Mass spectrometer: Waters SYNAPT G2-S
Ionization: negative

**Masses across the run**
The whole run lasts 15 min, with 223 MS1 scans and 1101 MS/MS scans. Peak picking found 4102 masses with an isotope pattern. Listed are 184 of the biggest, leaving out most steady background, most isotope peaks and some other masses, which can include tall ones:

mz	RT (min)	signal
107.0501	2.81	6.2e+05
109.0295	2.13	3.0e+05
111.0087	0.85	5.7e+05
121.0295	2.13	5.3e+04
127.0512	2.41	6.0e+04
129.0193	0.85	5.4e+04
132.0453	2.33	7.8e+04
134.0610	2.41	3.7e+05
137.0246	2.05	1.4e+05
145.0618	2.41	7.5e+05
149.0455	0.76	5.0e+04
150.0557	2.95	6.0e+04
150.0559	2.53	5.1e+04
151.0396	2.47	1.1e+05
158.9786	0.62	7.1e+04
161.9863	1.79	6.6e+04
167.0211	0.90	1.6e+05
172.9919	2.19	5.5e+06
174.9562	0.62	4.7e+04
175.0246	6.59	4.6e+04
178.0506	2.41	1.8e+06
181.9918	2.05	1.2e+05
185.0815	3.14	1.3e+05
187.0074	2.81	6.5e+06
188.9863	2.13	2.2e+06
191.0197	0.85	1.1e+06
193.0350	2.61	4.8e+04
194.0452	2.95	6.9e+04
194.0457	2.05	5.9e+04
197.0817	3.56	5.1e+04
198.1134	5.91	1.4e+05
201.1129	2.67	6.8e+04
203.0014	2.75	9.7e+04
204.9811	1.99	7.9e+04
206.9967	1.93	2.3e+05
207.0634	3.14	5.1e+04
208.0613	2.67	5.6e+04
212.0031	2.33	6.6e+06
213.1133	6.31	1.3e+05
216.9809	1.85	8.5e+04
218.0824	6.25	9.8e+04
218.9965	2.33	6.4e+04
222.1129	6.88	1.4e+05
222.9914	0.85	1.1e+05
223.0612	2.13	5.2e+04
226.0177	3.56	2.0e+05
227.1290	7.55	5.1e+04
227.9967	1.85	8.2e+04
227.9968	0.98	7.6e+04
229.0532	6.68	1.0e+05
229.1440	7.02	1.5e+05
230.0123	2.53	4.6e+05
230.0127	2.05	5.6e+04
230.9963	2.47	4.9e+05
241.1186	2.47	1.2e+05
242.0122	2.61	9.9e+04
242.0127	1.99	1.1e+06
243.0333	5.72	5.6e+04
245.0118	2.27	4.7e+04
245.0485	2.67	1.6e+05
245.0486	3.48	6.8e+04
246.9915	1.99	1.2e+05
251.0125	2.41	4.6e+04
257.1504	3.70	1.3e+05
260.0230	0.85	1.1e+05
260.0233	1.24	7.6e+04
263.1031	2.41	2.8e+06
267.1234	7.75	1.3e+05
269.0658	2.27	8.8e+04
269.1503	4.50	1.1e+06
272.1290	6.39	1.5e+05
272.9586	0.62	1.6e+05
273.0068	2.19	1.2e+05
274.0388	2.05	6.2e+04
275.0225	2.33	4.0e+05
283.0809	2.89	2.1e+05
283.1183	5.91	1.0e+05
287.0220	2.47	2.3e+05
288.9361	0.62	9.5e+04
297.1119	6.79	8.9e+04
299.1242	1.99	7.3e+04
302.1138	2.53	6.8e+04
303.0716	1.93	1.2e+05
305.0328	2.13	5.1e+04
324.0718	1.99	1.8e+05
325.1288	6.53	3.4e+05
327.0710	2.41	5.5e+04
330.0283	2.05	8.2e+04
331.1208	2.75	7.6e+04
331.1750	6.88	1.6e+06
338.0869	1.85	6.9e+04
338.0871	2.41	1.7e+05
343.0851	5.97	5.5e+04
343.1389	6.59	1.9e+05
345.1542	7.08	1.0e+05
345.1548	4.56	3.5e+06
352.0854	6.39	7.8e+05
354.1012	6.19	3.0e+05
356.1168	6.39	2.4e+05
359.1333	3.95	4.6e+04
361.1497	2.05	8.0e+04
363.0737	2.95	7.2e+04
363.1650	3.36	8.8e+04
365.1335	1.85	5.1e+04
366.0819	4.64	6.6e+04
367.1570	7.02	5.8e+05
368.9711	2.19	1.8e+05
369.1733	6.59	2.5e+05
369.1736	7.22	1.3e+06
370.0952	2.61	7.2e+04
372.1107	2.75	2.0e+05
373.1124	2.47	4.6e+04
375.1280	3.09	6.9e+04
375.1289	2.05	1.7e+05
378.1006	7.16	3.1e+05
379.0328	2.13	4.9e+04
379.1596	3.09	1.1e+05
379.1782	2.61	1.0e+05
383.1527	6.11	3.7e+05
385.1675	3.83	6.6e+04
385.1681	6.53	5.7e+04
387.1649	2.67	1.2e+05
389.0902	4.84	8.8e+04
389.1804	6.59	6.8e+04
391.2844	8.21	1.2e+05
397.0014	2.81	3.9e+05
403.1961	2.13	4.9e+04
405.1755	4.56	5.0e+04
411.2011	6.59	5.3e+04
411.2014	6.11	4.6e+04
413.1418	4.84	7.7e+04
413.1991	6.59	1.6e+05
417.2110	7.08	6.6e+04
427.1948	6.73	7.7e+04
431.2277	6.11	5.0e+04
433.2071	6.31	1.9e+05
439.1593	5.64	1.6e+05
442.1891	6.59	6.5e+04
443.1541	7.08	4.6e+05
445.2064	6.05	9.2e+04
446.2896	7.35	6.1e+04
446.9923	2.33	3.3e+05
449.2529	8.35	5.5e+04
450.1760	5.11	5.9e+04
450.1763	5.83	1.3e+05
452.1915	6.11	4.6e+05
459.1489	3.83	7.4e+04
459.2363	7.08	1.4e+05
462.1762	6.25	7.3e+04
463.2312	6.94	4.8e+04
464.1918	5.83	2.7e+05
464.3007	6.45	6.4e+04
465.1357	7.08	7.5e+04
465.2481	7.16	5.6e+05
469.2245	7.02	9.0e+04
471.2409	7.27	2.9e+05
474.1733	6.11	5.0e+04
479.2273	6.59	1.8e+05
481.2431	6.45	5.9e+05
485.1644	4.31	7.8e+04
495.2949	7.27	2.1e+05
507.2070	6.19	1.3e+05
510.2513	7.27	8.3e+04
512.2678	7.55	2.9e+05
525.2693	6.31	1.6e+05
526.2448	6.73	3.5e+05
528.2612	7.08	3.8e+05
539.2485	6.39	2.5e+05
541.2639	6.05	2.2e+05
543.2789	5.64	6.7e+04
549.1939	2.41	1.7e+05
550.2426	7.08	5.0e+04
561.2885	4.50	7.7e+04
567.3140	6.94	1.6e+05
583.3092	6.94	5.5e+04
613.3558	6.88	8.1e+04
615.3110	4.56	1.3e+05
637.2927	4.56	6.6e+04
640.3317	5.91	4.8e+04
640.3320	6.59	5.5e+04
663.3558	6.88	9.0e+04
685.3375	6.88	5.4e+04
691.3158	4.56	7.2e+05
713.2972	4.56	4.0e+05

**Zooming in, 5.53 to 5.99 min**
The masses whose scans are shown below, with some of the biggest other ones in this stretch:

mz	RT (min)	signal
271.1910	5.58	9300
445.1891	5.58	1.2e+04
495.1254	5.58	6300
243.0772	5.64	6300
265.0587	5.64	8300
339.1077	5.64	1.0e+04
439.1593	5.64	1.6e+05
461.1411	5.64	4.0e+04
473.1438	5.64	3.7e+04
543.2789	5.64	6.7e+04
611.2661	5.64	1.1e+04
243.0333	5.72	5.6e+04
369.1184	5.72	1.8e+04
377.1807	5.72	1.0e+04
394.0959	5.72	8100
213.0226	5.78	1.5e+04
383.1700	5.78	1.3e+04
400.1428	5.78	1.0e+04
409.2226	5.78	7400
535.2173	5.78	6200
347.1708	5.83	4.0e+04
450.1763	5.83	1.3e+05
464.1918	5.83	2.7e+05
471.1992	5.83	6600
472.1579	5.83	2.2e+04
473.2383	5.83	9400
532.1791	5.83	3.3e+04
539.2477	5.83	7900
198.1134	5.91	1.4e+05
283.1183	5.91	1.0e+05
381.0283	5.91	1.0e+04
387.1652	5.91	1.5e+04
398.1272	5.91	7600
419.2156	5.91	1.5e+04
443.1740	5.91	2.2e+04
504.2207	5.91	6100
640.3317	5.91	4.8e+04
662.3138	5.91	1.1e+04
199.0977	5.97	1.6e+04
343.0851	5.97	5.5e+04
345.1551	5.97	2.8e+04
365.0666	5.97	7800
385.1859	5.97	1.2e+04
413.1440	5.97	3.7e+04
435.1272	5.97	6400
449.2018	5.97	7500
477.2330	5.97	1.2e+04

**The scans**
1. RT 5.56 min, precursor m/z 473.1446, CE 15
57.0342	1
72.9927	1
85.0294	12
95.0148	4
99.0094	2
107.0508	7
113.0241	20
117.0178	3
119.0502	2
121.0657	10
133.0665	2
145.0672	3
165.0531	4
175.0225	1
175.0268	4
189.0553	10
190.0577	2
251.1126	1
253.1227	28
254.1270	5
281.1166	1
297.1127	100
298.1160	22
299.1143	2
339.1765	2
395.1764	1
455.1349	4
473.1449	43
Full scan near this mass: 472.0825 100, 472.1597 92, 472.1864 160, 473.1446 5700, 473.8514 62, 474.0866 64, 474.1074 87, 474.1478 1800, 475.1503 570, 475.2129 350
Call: Ion C24H25O10-, likely [M-H]- of C24H26O10; structure open.
Structure candidates for C24H26O10 [M-H]-, most likely first: 34% Enterolactone 3''-glucuronide, O=C1OCC(Cc2cccc(OC3OC(C(=O)O)C(O)C(O)C3O)c2)C1Cc1cccc(O)c1; 19% Enterolactone 3'-glucuronide, O=C1OCC(Cc2cccc(O)c2)C1Cc1cccc(OC2OC(C(=O)O)C(O)C(O)C2O)c1; 47% none of these
Fragment ions: 85.0294 C4H5O2-; 107.0508 C7H7O-; 113.0241 C5H5O3-; 121.0657 C8H9O-; 189.0553 C11H9O3-; 253.1227 C17H17O2-; 297.1127 C18H17O4-; 455.1349 C24H23O9- (loss of H2O); 473.1449 precursor

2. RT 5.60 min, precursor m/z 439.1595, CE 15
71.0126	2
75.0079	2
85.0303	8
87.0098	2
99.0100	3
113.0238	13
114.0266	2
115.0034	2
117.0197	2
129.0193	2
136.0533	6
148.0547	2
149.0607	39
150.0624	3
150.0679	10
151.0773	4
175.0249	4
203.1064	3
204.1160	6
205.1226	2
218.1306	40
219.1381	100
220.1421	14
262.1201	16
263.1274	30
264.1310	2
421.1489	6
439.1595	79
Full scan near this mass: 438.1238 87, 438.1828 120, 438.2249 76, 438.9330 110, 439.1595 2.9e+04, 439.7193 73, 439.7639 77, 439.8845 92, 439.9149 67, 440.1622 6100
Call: Ion C21H27O10-, likely [M-H]- of C21H28O10; structure open.
Structure candidates for C21H28O10 [M-H]-, most likely first: 44% gamma-CEHC glucuronide, Cc1c(OC2OC(C(=O)O)C(O)C(O)C2O)cc2c(c1C)OC(C)(CCC(=O)O)CC2; 56% none of these
Fragment ions: 85.0303 C4H5O2-; 113.0238 C5H5O3-; 149.0607 C9H9O2-; 219.1381 C14H19O2-; 263.1274 C15H19O4-; 421.1489 C21H25O9- (loss of H2O); 439.1595 precursor

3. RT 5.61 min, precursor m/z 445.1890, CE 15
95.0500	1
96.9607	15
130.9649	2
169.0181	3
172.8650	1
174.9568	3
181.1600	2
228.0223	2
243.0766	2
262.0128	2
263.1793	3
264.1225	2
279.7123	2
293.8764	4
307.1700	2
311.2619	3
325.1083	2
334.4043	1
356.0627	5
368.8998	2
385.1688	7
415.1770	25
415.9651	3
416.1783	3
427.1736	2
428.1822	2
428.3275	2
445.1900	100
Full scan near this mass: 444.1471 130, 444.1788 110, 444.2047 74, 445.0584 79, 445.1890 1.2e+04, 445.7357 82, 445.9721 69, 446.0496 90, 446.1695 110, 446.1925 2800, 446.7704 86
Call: Losses from the precursor: CH2O to 415.1770, C2H4O2 to 385.1688.

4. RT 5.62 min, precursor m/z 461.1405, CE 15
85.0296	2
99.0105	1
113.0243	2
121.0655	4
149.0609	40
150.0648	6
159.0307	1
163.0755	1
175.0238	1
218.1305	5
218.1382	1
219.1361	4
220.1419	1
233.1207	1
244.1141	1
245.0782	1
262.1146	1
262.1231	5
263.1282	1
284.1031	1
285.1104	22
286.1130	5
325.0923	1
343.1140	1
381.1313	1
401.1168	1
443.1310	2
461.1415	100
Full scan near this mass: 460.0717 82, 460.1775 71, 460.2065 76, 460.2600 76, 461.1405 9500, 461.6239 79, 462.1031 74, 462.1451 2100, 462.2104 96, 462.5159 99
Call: Comes out with scan 2, and the two masses fit one molecule, C21H28O10, as [M-H]- there and [M+Na-2H]- here. [M+Na-2H]- of C21H28O10; a weak lead is gamma-CEHC glucuronide, Cc1c(OC2OC(C(=O)O)C(O)C(O)C2O)cc2c(c1C)OC(C)(CCC(=O)O)CC2 or something close to it. Another ion of the same compound would help confirm this.
Fragment ions: 85.0296 C4H5O2-; 113.0243 C5H5O3-; 121.0655 C8H9O-; 149.0609 C9H9O2-; 219.1361 C12H20NaO2-; 285.1104 C15H18NaO4-; 443.1310 C21H24NaO9- (loss of H2O); 461.1415 precursor

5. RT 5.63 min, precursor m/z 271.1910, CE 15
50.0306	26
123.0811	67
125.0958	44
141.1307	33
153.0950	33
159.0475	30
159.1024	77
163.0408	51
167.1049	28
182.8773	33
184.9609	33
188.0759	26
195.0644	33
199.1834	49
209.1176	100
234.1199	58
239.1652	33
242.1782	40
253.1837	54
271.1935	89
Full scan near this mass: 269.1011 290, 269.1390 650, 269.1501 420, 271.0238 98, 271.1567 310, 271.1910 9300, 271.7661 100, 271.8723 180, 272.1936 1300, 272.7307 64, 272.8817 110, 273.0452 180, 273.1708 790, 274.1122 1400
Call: Best ion formula, uncertain: C15H27O4-.

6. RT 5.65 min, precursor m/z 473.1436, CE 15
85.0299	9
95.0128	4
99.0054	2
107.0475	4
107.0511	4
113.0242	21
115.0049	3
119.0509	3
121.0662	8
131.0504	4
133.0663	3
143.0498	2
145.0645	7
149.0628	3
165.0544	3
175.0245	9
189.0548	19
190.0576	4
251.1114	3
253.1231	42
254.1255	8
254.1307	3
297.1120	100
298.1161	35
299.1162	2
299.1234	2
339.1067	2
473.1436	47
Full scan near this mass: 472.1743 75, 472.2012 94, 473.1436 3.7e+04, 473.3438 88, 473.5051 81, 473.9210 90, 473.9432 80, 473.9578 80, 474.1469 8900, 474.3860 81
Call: Ion C24H25O10-, likely [M-H]- of C24H26O10; structure open.
Structure candidates for C24H26O10 [M-H]-, most likely first: 34% Enterolactone 3''-glucuronide, O=C1OCC(Cc2cccc(OC3OC(C(=O)O)C(O)C(O)C3O)c2)C1Cc1cccc(O)c1; 19% Enterolactone 3'-glucuronide, O=C1OCC(Cc2cccc(O)c2)C1Cc1cccc(OC2OC(C(=O)O)C(O)C(O)C2O)c1; 47% none of these
Fragment ions: 85.0299 C4H5O2-; 113.0242 C5H5O3-; 121.0662 C8H9O-; 175.0245 C6H7O6-; 189.0548 C11H9O3-; 253.1231 C17H17O2-; 297.1120 C18H17O4-; 473.1436 precursor

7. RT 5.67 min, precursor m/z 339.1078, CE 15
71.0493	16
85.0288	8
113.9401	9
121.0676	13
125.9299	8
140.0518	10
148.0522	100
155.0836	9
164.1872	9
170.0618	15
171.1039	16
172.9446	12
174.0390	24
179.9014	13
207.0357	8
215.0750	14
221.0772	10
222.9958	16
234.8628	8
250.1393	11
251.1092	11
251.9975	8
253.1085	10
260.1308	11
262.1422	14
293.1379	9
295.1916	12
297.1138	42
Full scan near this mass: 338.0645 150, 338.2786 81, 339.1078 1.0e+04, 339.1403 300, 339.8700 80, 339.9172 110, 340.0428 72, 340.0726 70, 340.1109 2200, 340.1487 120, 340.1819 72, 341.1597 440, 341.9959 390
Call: Best ion formula, uncertain: C16H19O8-. This scan alone may not settle the call. Some main peaks are unassigned, so the spectrum may be mixed.

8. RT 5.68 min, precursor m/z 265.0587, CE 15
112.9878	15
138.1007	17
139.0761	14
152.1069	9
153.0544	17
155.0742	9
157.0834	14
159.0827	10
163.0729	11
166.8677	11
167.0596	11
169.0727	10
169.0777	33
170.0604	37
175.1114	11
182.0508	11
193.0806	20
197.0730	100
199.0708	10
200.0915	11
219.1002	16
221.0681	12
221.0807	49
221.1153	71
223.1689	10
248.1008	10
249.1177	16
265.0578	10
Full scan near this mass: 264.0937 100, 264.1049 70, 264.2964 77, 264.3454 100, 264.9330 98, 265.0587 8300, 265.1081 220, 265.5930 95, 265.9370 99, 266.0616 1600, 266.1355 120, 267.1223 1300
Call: Ion formula C13H10N2NaO3-; adduct and structure open. Another ion of the same compound would help confirm this. Some main peaks are unassigned, so the spectrum may be mixed.

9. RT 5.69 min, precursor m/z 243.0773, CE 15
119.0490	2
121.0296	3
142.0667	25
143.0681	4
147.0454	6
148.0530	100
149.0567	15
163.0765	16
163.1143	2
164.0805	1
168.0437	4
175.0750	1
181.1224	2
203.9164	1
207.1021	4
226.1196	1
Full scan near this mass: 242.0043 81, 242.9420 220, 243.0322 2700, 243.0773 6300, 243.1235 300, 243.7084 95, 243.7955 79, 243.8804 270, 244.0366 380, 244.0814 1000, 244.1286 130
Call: Ion C13H11N2O3-, likely [M-H]- of C13H12N2O3; structure open. This scan alone may not settle the call.
Structure candidates for C13H12N2O3 [M-H]-, most likely first: 27% Indolyl-3-acryloylglycine, O=C(O)CNC(=O)C=Cc1c[nH]c2ccccc12; 25% 2-[3-(1H-indol-2-yl)prop-2-enoylamino]acetic acid, O=C(O)CNC(=O)C=Cc1cc2ccccc2[nH]1; 48% none of these
Fragment ions: 142.0667 C10H8N-; 147.0454 C9H7O2- (loss of C4H4N2O)

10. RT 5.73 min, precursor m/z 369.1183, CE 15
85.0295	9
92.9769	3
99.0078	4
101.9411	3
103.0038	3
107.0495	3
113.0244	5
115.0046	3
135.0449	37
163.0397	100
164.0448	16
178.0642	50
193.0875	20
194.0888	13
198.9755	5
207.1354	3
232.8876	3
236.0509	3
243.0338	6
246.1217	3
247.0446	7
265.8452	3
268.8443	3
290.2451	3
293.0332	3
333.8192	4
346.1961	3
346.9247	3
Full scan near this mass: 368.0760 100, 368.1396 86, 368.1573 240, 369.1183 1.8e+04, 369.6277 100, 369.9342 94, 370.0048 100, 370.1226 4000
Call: Ion C17H21O9-, likely [M-H]- of C17H22O9; structure open.
Structure candidates for C17H22O9 [M-H]-, most likely first: 10% C=CCc1cc(OC)c(OC2OC(C(=O)O)C(O)C(O)C2O)c(OC)c1 (in silico); 90% none of these
Fragment ions: 85.0295 C4H5O2-; 113.0244 C5H5O3-; 135.0449 C8H7O2-; 163.0397 C9H7O3-; 193.0875 C11H13O3-; 247.0446 C9H11O8-

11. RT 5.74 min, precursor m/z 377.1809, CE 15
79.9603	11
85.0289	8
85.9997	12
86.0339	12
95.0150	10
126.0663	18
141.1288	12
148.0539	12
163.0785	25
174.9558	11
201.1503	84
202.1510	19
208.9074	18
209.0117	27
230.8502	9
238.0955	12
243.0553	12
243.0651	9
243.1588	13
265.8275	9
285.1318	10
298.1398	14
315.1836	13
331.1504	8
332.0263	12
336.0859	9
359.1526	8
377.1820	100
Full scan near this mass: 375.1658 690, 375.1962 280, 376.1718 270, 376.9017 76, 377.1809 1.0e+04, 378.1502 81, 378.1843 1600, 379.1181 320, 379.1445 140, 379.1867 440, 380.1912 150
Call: Best ion formula, uncertain: C17H29O9-.

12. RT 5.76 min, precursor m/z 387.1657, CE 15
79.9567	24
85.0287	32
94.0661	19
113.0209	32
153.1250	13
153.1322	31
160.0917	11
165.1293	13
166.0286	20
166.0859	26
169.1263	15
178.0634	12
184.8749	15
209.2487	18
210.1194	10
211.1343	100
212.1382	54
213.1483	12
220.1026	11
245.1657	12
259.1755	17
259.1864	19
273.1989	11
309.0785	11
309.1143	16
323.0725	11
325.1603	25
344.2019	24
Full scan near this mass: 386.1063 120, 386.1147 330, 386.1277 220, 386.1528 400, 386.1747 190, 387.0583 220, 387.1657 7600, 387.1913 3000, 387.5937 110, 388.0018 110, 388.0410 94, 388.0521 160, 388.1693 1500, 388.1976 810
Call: Best ion formula, uncertain: C18H27O9-. Some main peaks are unassigned, so the spectrum may be mixed.

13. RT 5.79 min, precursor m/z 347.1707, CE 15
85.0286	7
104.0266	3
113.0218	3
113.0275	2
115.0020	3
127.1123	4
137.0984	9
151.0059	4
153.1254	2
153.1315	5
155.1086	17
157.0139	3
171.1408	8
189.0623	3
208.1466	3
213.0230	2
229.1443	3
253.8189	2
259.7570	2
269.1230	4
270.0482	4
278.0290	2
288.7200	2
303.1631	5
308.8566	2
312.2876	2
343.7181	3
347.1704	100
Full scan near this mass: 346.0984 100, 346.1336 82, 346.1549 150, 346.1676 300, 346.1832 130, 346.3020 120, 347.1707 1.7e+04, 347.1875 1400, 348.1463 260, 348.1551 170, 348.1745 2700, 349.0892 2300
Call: Best ion formula, uncertain: C16H27O8-.

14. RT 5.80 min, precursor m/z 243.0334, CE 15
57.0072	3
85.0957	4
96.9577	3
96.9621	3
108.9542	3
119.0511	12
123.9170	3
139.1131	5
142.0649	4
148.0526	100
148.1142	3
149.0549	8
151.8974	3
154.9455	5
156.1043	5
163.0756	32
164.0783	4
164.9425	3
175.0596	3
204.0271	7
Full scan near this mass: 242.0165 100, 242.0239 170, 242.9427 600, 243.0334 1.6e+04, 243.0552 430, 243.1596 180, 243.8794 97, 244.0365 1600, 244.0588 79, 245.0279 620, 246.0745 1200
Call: Losses from the precursor: SO3 to 163.0756. Formula candidates: C10H11O5S-, score 0.67. Top candidate: [M-H]- of C10H12O5S. Assuming C10H11O5S-: assigned product ions: 163.0756 C10H11O2-, 119.0511 C8H7O-.

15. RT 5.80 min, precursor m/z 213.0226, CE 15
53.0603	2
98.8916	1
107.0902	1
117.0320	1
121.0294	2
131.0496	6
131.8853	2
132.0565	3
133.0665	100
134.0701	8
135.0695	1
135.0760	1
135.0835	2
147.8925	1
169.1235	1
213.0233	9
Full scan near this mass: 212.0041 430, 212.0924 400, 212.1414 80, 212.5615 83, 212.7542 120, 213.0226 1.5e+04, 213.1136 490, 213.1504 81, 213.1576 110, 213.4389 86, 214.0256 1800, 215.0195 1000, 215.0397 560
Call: Best ion formula, uncertain: C9H9O4S-. This scan alone may not settle the call.
Fragment ions: 131.0496 C9H7O- (loss of H2O3S); 133.0665 C9H9O- (loss of SO3); 213.0233 precursor

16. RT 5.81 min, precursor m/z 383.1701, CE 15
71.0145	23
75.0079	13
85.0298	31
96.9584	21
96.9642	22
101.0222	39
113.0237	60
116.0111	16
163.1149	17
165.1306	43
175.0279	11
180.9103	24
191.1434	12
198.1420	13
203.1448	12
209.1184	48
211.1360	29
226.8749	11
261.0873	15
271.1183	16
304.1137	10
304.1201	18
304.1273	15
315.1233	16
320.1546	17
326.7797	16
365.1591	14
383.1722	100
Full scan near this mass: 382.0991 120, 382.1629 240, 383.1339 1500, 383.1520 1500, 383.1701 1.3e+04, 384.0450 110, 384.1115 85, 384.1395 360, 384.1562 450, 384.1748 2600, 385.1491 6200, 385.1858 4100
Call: Best ion formula, uncertain: C19H27O8-. This scan alone may not settle the call.

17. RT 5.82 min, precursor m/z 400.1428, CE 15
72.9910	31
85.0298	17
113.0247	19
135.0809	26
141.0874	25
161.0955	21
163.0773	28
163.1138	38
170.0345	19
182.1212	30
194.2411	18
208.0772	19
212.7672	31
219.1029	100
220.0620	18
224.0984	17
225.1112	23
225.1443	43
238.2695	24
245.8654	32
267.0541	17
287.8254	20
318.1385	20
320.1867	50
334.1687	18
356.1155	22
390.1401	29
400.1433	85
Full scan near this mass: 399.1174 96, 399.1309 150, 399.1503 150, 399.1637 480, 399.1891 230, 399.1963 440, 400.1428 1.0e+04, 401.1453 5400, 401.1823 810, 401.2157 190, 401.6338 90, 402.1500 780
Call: Losses from the precursor: SO3 to 320.1867.

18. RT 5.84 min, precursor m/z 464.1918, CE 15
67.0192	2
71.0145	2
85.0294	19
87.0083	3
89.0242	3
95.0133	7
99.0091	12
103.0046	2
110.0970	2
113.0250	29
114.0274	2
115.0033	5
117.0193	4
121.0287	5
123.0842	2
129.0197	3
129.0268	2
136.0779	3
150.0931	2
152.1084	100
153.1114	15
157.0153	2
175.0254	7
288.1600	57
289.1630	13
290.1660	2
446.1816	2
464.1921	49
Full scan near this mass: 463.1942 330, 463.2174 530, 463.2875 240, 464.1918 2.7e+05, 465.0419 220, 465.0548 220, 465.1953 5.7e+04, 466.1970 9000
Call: Best ion formula, uncertain: C23H30NO9-.
Fragment ions: 85.0294 C4H5O2-; 95.0133 C5H3O2-; 99.0091 C4H3O3-; 113.0250 C5H5O3-; 115.0033 C4H3O4-; 117.0193 C4H5O4-; 121.0287 C7H5O2-; 152.1084 C9H14NO-; 175.0254 C6H7O6-; 288.1600 C17H22NO3-; 464.1921 precursor

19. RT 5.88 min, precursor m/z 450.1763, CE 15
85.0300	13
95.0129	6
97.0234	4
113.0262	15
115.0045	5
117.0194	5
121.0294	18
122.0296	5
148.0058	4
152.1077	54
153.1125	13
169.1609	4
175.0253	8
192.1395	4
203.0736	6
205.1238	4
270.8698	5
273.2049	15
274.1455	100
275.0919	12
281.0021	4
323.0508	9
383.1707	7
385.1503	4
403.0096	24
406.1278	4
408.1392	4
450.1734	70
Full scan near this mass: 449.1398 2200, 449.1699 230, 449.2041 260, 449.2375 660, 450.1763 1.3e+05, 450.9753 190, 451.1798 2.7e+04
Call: Elutes with scan 18, and the two masses fit one molecule, C21H27NO7, as [M+CH3COO]- there and [M+HCOO]- here. Without that clue: Losses from the precursor: C6H8O6 to 274.1455.

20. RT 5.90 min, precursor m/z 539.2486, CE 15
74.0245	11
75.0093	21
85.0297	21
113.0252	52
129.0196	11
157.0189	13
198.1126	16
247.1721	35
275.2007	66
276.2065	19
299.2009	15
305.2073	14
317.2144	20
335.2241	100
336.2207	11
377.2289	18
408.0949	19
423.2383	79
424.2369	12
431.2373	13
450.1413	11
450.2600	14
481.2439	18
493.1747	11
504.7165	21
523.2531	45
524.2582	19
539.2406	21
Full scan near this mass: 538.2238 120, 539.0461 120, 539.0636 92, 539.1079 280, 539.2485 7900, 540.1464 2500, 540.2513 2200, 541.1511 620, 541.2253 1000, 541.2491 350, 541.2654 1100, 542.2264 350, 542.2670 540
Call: Best ion formula, uncertain: C27H39O11-.
Fragment ions: 75.0093 C2H3O3-; 85.0297 C4H5O2-; 113.0252 C5H5O3-; 129.0196 C5H5O4-; 247.1721 C16H23O2-; 275.2007 C18H27O2-; 299.2009 C20H27O2-; 317.2144 C20H29O3-; 335.2241 C20H31O4-; 423.2383 C23H35O7-; 481.2439 C25H37O9- (loss of C2H2O2)

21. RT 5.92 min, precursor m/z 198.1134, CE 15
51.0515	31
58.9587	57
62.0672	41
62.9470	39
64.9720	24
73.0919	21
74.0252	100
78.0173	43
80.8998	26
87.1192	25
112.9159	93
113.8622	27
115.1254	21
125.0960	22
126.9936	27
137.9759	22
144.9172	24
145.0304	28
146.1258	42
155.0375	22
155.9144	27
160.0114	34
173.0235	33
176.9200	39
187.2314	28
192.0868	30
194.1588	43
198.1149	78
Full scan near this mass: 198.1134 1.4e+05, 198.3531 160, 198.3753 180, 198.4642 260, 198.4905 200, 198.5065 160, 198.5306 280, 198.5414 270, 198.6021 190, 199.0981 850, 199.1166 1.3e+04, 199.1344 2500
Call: Best ion formula, uncertain: C10H16NO3-. Some main peaks are unassigned, so the spectrum may be mixed.

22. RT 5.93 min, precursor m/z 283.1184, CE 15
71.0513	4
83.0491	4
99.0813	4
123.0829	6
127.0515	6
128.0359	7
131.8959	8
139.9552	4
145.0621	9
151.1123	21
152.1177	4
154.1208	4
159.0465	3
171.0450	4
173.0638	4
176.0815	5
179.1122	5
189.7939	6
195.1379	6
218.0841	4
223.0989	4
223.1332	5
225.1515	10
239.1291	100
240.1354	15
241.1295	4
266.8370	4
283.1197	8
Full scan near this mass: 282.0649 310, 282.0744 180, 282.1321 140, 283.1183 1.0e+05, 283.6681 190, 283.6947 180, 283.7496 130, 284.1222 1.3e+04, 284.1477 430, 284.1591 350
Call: Best ion formula, uncertain: C14H19O6-.
Fragment ions: 71.0513 C4H7O-; 83.0491 C5H7O-; 123.0829 C8H11O-; 151.1123 C10H15O-; 195.1379 C12H19O2- (loss of C2O4); 223.0989 C12H15O4- (loss of C2H4O2); 239.1291 C13H19O4- (loss of CO2); 283.1197 precursor

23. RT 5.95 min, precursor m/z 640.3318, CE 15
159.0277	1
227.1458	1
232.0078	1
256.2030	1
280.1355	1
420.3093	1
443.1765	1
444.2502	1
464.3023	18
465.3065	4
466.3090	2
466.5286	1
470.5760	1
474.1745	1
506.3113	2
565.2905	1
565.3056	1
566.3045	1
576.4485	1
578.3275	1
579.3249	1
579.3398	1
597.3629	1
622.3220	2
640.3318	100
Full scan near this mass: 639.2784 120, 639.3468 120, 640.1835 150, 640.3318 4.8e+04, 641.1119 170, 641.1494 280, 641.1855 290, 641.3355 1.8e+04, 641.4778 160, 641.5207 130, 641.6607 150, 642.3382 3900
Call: Best ion formula, uncertain: C32H50NO12-.
Fragment ions: 280.1355 C18H18NO2-; 464.3023 C26H42NO6-; 506.3113 C28H44NO7-; 565.3056 C30H45O10- (loss of C2H5NO2); 622.3220 C32H48NO11- (loss of H2O); 640.3318 precursor

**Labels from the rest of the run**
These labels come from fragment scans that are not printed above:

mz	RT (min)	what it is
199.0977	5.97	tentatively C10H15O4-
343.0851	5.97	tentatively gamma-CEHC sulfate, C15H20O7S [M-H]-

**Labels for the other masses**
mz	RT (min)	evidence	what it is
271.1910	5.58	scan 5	tentatively C15H27O4-
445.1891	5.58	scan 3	unknown
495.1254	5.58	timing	probably [M+Na-2H]- of the molecule that gives 473.1438 (C24H26O10)
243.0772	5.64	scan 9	probably C13H12N2O3 [M-H]-
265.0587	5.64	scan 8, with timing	probably [M+Na-2H]- of the molecule that gives 243.0772 (C13H12N2O3)
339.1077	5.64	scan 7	tentatively C16H19O8- (the spectrum may be mixed)
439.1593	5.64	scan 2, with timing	probably [M-H]- of the molecule that gives 461.1411 (tentatively gamma-CEHC glucuronide or an isomer)
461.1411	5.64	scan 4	tentatively gamma-CEHC glucuronide or an isomer, C21H28O10 [M+Na-2H]-
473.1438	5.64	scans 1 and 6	probably C24H26O10 [M-H]-
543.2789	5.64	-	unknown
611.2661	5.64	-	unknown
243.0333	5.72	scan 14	unknown
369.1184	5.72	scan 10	probably C17H22O9 [M-H]-
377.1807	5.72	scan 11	tentatively C17H29O9-
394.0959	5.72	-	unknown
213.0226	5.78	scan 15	tentatively C9H9O4S-
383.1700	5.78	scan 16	tentatively C19H27O8-
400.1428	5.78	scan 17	unknown
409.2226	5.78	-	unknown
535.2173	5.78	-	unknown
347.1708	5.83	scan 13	tentatively C16H27O8-
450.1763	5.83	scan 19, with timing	probably [M+HCOO]- of the molecule that gives 464.1918 (tentatively C21H27NO7)
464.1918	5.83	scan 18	tentatively C23H30NO9-, which with 450.1763 and 472.1579 fits [M+CH3COO]- of C21H27NO7
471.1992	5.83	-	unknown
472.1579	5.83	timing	probably [M-H+HCOONa]- of the molecule that gives 464.1918 (tentatively C21H27NO7)
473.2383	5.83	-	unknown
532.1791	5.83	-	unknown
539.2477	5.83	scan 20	tentatively C27H39O11-
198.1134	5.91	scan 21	tentatively C10H16NO3- (the spectrum may be mixed)
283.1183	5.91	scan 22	tentatively C14H19O6-
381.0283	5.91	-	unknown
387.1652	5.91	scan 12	tentatively C18H27O9- (the spectrum may be mixed)
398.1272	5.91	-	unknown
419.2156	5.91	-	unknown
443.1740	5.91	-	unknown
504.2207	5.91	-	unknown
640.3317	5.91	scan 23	tentatively C32H50NO12-
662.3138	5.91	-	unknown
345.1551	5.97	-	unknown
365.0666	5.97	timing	probably [M+Na-2H]- of the molecule that gives 343.0851 (tentatively gamma-CEHC sulfate)
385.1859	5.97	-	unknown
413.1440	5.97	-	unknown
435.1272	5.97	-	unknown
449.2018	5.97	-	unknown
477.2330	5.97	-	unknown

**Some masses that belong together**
- At 5.64 min, 2 masses probably come from one molecule, tentatively gamma-CEHC glucuronide or an isomer (C21H28O10): 461.1411 [M+Na-2H]- and 439.1593 [M-H]-.
- At 5.64 min, 2 masses probably come from one molecule, C24H26O10: 473.1438 [M-H]- and 495.1254 [M+Na-2H]-.
- At 5.64 min, 2 masses probably come from one molecule, C13H12N2O3: 243.0772 [M-H]- and 265.0587 [M+Na-2H]-.
- At 5.83 min, 3 masses probably come from one molecule, C21H27NO7: 464.1918 [M+CH3COO]-, 450.1763 [M+HCOO]- and 472.1579 [M-H+HCOONa]-.
- At 5.97 min, 2 masses probably come from one molecule, tentatively gamma-CEHC sulfate (C15H20O7S): 343.0851 [M-H]- and 365.0666 [M+Na-2H]-.